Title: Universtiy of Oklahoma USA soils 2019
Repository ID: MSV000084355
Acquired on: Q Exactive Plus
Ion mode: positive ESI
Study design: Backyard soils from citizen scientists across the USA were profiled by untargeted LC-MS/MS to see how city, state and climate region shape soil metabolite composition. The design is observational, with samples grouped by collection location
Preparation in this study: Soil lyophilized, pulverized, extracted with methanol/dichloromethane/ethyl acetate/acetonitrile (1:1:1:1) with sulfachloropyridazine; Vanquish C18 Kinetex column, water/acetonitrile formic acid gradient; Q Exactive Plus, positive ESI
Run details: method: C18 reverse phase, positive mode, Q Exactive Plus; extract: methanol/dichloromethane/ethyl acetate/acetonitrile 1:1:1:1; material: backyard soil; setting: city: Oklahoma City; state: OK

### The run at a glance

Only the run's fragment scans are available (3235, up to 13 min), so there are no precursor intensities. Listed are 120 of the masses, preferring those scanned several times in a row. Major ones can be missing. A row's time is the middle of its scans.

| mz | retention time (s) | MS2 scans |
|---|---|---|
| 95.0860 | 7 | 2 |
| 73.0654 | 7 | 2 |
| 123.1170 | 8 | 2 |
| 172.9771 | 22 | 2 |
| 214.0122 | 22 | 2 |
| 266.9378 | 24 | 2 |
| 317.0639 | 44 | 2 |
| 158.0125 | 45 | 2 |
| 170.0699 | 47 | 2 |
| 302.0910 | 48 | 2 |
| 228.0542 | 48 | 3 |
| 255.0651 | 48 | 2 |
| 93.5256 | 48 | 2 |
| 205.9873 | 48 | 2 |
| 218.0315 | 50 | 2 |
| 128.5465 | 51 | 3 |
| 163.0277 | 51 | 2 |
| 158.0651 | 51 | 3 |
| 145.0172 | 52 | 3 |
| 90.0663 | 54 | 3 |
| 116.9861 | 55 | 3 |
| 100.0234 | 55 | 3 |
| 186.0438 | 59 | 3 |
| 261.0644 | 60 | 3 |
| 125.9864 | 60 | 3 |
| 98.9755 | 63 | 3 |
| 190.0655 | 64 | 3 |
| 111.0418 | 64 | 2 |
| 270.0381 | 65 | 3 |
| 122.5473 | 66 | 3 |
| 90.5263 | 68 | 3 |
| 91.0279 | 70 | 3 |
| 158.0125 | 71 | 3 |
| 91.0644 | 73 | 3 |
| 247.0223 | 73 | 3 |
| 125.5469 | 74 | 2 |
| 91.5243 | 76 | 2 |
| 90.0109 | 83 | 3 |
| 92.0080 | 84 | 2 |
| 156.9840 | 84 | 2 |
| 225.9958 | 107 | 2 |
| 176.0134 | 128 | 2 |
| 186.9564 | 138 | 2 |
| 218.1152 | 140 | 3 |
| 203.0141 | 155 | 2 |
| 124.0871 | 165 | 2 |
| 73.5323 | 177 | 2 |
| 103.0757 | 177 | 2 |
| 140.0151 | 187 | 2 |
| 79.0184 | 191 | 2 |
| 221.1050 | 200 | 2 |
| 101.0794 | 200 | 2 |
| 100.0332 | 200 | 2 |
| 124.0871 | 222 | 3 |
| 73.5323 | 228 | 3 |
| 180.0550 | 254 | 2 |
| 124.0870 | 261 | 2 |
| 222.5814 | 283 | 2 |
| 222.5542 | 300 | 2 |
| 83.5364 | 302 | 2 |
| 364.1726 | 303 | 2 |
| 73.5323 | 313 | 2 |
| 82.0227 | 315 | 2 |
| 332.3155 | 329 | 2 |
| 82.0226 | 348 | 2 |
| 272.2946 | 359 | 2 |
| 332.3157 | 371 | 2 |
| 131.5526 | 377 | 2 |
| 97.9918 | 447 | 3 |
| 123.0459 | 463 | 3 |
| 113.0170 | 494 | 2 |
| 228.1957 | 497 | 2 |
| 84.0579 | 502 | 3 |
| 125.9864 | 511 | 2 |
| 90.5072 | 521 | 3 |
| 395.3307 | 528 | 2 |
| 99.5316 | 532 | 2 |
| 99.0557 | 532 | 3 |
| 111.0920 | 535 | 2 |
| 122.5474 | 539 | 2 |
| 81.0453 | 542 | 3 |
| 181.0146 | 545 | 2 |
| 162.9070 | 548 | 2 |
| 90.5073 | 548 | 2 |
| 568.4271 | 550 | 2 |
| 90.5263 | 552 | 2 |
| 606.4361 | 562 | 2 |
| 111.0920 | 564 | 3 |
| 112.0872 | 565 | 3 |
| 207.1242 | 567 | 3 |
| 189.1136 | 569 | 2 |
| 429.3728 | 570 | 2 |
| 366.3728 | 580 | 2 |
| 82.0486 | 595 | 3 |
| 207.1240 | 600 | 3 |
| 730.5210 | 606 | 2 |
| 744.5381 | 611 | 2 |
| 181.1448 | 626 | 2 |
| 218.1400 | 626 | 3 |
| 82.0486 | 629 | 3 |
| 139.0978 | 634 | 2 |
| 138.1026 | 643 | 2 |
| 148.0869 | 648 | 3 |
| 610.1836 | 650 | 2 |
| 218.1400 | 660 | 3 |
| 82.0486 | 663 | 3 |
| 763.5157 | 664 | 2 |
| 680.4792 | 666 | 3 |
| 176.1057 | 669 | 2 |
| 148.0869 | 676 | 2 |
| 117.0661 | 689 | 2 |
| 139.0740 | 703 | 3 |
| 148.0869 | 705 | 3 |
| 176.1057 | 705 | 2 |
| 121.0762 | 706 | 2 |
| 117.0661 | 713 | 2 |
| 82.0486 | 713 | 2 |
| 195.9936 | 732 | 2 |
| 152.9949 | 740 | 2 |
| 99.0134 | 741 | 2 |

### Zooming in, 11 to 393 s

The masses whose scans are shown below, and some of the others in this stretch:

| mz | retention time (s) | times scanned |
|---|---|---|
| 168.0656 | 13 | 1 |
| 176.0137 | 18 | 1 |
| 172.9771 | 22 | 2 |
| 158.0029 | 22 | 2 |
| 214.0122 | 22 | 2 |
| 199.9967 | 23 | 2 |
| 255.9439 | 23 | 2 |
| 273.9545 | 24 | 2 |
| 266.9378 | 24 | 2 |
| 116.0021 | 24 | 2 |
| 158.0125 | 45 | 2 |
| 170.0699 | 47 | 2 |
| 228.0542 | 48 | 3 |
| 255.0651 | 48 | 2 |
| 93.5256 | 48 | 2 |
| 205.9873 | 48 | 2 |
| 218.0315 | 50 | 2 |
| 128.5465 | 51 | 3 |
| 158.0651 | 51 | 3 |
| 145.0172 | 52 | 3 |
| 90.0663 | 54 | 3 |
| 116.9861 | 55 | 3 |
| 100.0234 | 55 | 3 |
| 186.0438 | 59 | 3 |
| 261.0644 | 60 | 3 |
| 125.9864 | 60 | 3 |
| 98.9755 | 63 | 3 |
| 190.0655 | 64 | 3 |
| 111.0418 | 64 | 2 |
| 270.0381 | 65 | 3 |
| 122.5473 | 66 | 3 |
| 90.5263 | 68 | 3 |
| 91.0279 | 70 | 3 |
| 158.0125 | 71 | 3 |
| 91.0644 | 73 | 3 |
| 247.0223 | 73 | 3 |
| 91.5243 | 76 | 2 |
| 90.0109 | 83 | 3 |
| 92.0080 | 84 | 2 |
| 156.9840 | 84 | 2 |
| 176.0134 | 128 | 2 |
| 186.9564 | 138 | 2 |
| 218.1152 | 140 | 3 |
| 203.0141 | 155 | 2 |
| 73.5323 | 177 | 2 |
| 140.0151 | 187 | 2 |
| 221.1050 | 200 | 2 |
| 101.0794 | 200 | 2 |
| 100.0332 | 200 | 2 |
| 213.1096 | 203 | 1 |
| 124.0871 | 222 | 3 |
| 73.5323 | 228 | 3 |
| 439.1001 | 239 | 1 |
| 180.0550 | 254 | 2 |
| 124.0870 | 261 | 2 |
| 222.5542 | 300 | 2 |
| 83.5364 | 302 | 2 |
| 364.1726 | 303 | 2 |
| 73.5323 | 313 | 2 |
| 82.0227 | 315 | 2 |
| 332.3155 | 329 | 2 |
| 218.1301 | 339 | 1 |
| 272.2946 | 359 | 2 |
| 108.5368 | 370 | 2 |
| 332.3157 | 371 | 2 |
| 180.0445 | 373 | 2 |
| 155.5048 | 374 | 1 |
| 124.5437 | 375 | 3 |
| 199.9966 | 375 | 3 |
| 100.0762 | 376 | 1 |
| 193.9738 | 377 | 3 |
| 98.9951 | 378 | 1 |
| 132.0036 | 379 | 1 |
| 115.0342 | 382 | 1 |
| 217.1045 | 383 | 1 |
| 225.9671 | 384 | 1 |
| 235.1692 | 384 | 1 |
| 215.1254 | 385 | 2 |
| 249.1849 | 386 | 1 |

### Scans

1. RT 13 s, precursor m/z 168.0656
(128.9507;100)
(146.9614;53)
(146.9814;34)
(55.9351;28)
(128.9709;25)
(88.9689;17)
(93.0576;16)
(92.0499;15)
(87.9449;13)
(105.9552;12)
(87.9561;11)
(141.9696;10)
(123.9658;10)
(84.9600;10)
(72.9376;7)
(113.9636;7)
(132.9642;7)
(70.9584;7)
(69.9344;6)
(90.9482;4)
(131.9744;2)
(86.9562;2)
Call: The ion is C8H10NO3+. This scan alone may not settle the call. Much of the strong signal is not assigned to this ion.

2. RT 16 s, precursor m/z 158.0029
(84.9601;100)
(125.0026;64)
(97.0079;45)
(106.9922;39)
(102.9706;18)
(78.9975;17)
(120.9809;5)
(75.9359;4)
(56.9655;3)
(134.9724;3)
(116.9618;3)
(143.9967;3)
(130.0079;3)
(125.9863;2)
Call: Reads as calcium adduct ion (CaC6H4N3+). Estimated probability 0.67.

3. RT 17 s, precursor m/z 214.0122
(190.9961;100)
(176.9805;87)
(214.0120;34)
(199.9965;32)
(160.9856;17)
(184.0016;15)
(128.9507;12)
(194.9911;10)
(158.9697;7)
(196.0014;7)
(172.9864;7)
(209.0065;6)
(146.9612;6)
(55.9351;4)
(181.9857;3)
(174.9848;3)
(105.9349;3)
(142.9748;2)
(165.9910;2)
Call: Reads as inorganic or metal-containing ion. Estimated probability 0.80.

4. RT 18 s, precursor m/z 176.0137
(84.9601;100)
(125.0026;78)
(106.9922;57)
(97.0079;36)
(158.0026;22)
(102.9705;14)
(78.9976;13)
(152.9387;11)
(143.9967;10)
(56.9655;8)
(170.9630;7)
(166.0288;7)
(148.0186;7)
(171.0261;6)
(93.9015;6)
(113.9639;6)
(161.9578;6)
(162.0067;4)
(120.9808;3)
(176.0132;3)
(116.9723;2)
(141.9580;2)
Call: Reads as calcium adduct ion (CaC6H6N3O+). Estimated probability 0.90.

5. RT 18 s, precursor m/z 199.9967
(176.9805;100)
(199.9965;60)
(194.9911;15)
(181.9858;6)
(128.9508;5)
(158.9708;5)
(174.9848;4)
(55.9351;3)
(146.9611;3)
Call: Reads as inorganic or metal-containing ion. Estimated probability 0.80.

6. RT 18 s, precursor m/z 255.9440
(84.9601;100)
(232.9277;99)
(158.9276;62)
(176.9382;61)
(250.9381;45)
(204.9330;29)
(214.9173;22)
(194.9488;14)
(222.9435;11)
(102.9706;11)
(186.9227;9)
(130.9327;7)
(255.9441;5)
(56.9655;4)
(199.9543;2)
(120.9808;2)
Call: Reads as inorganic or metal-containing ion. Estimated probability 0.80.

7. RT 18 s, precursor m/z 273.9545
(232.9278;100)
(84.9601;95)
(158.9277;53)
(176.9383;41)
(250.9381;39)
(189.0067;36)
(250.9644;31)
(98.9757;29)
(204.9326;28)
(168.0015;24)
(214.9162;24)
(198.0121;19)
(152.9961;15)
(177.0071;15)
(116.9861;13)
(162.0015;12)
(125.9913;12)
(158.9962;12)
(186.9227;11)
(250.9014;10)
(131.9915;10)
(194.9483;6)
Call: Reads as inorganic or metal-containing ion. Estimated probability 0.80.

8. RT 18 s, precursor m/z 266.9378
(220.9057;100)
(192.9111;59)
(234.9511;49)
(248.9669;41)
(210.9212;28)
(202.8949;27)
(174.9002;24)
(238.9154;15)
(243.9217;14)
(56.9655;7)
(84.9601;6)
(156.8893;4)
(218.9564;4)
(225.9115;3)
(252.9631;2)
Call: Reads as inorganic or metal-containing ion. Estimated probability 0.80.

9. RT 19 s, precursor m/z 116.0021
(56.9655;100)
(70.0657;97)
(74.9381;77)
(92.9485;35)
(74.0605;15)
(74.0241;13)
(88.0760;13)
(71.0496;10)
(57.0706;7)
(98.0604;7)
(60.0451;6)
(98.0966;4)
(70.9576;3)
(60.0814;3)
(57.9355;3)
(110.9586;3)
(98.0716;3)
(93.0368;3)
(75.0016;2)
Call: No confident formula. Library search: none.

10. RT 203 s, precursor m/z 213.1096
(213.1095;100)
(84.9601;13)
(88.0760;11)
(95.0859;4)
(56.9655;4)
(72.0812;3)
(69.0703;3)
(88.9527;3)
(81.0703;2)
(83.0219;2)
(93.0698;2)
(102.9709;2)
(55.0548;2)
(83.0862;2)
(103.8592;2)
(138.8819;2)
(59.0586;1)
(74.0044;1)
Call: Tentative composition C9H18NaO4+. This spectrum alone may not be enough to confirm it.

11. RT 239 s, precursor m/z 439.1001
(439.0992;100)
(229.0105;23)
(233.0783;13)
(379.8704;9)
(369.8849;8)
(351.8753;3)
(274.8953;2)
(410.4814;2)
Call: Tentatively Cleomiscosin C, COc1cc(C2Oc3c(OC)cc4ccc(=O)oc4c3OC2CO)cc(OC)c1O or a related isomer (C21H20O9, [M+Na]+). Estimated probability 0.52. Likely class: Coumarinolignans.
Chance of each structure for C21H20O9 [M+Na]+:
- Cleomiscosin C, COc1cc(C2Oc3c(OC)cc4ccc(=O)oc4c3OC2CO)cc(OC)c1O (37%)
- Aleuritin, COc1cc(C2Oc3c(OC)cc4oc(=O)ccc4c3OC2CO)cc(OC)c1O (15%)
- Clemiscosin D, COc1cc(C2Oc3c(c(OC)cc4ccc(=O)oc34)OC2CO)cc(OC)c1O (10%)
- COc1cc2ccc(=O)oc2c2c1OC(CO)C(c1ccc(O)c(OC)c1OC)O2 (4%)
- not listed (34%)
Peak assignments:
- 439.0992: C21H20NaO9+ precursor
- 233.0783: C11H14NaO4+
- 229.0105: C10H6NaO5+

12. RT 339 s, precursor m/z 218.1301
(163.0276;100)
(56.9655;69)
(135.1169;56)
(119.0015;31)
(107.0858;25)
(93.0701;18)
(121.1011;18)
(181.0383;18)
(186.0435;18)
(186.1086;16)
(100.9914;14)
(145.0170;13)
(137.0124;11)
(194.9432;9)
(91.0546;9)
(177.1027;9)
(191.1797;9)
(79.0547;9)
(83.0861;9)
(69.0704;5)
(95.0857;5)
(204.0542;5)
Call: Low-mass fragments fit 135.1169 C10H15+, 121.1011 C9H13+, 107.0858 C8H11+, 95.0857 C7H11+, 93.0701 C7H9+, 91.0546 C7H7+, 83.0861 C6H11+, 79.0547 C6H7+, 69.0704 C5H9+. No confident formula. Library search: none.

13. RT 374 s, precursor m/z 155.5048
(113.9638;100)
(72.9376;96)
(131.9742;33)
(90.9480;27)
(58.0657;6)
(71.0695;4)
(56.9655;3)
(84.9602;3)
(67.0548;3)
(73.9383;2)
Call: Reads as inorganic or metal-containing ion. Estimated probability 0.80.

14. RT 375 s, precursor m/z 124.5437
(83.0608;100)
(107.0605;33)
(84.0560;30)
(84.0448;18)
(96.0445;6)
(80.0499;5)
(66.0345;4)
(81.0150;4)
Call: No confident formula. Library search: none.

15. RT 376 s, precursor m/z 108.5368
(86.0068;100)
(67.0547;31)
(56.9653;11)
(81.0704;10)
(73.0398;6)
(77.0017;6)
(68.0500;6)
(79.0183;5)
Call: No confident formula. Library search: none.

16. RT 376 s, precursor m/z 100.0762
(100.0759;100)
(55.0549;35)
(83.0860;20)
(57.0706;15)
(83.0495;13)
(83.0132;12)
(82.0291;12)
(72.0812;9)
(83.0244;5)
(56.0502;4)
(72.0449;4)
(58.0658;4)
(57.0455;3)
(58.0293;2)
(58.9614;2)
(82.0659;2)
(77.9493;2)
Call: Ion C5H10NO+, likely [M+H]+ of C5H9NO; structure open. Estimated probability 0.72.
Peak assignments:
- 100.0759: C5H10NO+ precursor
- 83.0495: C5H7O+ loss of NH3
- 82.0659: C5H8N+ loss of H2O
- 72.0812: C4H10N+ loss of CO
- 72.0449: C3H6NO+ loss of C2H4
- 58.0658: C3H8N+ loss of C2H2O
- 58.0293: C2H4NO+ loss of C3H6
- 57.0706: C4H9+ loss of HNCO
- 56.0502: C3H6N+ loss of C2H4O
- 55.0549: C4H7+ loss of CH3NO

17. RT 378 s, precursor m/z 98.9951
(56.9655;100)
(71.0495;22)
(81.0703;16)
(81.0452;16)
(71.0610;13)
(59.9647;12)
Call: Reads as inorganic or metal-containing ion. This scan alone may not settle the call. Estimated probability 0.78.

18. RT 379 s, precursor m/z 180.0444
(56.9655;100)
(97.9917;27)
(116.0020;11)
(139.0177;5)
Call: Reads as calcium adduct ion (CaC6H10N3O+). Estimated probability 0.59.

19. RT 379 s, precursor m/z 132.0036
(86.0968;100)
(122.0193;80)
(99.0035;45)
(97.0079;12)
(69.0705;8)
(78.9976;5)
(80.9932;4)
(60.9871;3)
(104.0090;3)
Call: Reads as magnesium adduct ion (MgC4H5O2Na+). Estimated probability 0.94.

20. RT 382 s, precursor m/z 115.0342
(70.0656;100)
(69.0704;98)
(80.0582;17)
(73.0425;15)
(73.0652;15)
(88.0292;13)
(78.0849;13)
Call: No confident formula. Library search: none.

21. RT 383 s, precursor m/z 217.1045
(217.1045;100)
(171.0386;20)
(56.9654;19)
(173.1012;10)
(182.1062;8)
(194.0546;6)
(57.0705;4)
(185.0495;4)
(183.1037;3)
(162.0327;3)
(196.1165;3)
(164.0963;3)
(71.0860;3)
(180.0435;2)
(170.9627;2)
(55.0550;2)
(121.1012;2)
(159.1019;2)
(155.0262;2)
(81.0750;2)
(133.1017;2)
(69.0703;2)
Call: Low-mass fragments fit 133.1017 C10H13+, 71.0860 C5H11+, 57.0705 C4H9+, 55.0550 C4H7+. No confident formula. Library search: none.

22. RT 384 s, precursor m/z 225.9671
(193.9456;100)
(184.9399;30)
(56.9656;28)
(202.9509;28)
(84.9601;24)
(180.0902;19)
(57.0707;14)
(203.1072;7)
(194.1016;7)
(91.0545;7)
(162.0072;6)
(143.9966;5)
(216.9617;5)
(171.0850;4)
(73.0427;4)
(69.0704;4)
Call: Reads as inorganic or metal-containing ion. Estimated probability 0.80.

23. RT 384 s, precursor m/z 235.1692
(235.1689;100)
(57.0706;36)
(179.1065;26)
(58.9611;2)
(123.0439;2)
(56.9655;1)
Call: Tentatively 3,5-Ditert-butyl-4-hydroxybenzaldehyde, CC(C)(C)c1cc(C=O)cc(C(C)(C)C)c1O or a related isomer (C15H22O2, [M+H]+). Estimated probability 0.59.
Chance of each structure for C15H22O2 [M+H]+:
- 3,5-Ditert-butyl-4-hydroxybenzaldehyde, CC(C)(C)c1cc(C=O)cc(C(C)(C)C)c1O (46%)
- 3,5-Di-tert-butylsalicylaldehyde, CC(C)(C)c1cc(C=O)c(O)c(C(C)(C)C)c1 (6%)
- not listed (48%)
Peak assignments:
- 235.1689: C15H23O2+ precursor
- 179.1065: C11H15O2+ loss of C4H8
- 123.0439: C7H7O2+
- 57.0706: C4H9+

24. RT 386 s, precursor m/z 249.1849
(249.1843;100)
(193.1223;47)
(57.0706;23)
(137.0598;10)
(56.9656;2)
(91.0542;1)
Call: [M+H]+ of C16H24O2, probably 3',5'-Bis(tert-butyl)-4'-hydroxyacetophenone, CC(=O)c1cc(C(C)(C)C)c(O)c(C(C)(C)C)c1. Estimated probability 0.76.
Chance of each structure for C16H24O2 [M+H]+:
- 3',5'-Bis(tert-butyl)-4'-hydroxyacetophenone, CC(=O)c1cc(C(C)(C)C)c(O)c(C(C)(C)C)c1 (76%)
- 1-(3,5-ditert-butyl-2-hydroxyphenyl)ethanone, CC(=O)c1cc(C(C)(C)C)cc(C(C)(C)C)c1O (3%)
- 7-tert-butyl-2,2,8-trimethyl-3,4-dihydrochromen-6-ol, Cc1c2c(cc(O)c1C(C)(C)C)CCC(C)(C)O2 (3%)
- not listed (18%)
Peak assignments:
- 249.1843: C16H25O2+ precursor
- 193.1223: C12H17O2+ loss of C4H8
- 137.0598: C8H9O2+
- 57.0706: C4H9+

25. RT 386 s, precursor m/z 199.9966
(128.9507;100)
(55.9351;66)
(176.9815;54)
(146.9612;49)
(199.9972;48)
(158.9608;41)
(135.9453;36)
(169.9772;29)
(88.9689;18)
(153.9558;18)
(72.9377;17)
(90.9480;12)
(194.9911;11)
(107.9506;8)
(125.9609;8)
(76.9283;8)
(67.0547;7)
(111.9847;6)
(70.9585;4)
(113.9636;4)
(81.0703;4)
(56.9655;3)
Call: Reads as inorganic or metal-containing ion. Estimated probability 0.80.

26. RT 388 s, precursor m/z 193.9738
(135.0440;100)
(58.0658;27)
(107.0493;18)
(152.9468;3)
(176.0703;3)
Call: No confident formula. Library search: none.

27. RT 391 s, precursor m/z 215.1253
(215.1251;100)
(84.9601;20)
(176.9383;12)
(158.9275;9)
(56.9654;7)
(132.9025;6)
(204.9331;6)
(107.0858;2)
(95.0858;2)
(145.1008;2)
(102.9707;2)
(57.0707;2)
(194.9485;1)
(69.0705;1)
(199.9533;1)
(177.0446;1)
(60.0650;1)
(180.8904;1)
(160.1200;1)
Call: Reads as inorganic or metal-containing ion. Estimated probability 0.80.

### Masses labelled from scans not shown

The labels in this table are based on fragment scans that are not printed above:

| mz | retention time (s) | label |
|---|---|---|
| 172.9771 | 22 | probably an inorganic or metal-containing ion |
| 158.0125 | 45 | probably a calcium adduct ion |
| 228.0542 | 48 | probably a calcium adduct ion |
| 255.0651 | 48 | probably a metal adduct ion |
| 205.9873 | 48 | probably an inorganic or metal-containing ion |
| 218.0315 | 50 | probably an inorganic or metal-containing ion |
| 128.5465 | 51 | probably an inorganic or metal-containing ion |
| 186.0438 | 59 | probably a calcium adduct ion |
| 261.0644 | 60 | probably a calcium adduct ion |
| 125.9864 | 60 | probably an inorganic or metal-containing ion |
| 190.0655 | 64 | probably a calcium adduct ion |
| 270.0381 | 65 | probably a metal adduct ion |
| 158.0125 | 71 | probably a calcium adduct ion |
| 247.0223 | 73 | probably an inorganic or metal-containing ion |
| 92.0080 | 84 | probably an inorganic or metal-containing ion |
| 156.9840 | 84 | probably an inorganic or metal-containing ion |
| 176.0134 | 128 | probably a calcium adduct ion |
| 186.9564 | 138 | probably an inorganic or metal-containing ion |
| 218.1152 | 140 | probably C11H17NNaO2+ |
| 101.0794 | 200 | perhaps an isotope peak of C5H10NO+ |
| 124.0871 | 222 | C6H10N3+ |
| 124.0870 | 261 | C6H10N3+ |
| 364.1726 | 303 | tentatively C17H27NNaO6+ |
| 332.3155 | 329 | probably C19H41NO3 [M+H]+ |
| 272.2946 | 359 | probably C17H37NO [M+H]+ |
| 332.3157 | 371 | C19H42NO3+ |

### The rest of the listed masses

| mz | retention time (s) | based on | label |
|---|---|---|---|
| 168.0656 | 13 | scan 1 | probably C8H10NO3+ (the spectrum may be mixed) |
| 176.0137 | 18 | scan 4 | probably a calcium adduct ion |
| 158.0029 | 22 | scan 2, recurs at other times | probably a calcium adduct ion (perhaps background, or a peak's tail) |
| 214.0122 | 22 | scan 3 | probably an inorganic or metal-containing ion |
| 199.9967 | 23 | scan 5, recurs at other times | probably an inorganic or metal-containing ion (perhaps background, or a peak's tail) |
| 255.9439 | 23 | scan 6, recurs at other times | probably an inorganic or metal-containing ion (perhaps background, or a peak's tail) |
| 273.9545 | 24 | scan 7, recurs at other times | probably an inorganic or metal-containing ion (perhaps background, or a peak's tail) |
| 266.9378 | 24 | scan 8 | probably an inorganic or metal-containing ion |
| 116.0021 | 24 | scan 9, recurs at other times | unknown (perhaps background, or a peak's tail) |
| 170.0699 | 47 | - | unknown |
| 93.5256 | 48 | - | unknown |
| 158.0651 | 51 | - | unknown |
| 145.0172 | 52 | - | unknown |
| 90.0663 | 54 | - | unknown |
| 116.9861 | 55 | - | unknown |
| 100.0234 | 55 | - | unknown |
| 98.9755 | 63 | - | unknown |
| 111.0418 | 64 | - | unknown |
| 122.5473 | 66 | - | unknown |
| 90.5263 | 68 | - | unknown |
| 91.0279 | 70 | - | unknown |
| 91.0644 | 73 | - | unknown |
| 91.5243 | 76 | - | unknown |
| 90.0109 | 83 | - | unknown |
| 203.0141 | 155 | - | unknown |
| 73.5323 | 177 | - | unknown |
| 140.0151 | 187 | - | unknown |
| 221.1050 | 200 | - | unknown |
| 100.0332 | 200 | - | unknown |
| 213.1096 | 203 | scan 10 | tentatively C9H18NaO4+ |
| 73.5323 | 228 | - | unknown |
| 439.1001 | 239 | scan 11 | tentatively Cleomiscosin C or an isomer, C21H20O9 [M+Na]+ |
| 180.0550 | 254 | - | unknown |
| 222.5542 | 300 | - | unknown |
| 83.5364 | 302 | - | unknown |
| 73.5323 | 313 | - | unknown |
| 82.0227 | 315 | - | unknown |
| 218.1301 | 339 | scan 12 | unknown |
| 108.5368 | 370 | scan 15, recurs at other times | unknown (perhaps background, or a peak's tail) |
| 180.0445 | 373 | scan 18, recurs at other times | probably a calcium adduct ion (perhaps background, or a peak's tail) |
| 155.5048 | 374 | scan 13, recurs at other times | probably an inorganic or metal-containing ion (perhaps background, or a peak's tail) |
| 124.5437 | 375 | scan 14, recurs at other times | unknown (perhaps background, or a peak's tail) |
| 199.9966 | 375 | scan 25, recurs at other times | probably an inorganic or metal-containing ion (perhaps background, or a peak's tail) |
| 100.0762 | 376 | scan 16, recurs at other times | probably C5H9NO [M+H]+ (perhaps background, or a peak's tail) |
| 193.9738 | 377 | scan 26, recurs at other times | unknown (perhaps background, or a peak's tail) |
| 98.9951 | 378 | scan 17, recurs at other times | probably an inorganic or metal-containing ion (perhaps background, or a peak's tail) |
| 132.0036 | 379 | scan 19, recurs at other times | probably a magnesium adduct ion (perhaps background, or a peak's tail) |
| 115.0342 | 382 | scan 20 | unknown |
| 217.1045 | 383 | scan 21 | unknown |
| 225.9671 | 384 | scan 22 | probably an inorganic or metal-containing ion |
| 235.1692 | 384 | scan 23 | tentatively 3,5-Ditert-butyl-4-hydroxybenzaldehyde or an isomer, C15H22O2 [M+H]+, usually a lab contaminant |
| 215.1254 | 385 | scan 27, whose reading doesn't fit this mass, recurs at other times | unknown (perhaps background, or a peak's tail) |
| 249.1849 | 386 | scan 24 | likely 3',5'-Bis(tert-butyl)-4'-hydroxyacetophenone, C16H24O2 [M+H]+, usually a lab contaminant |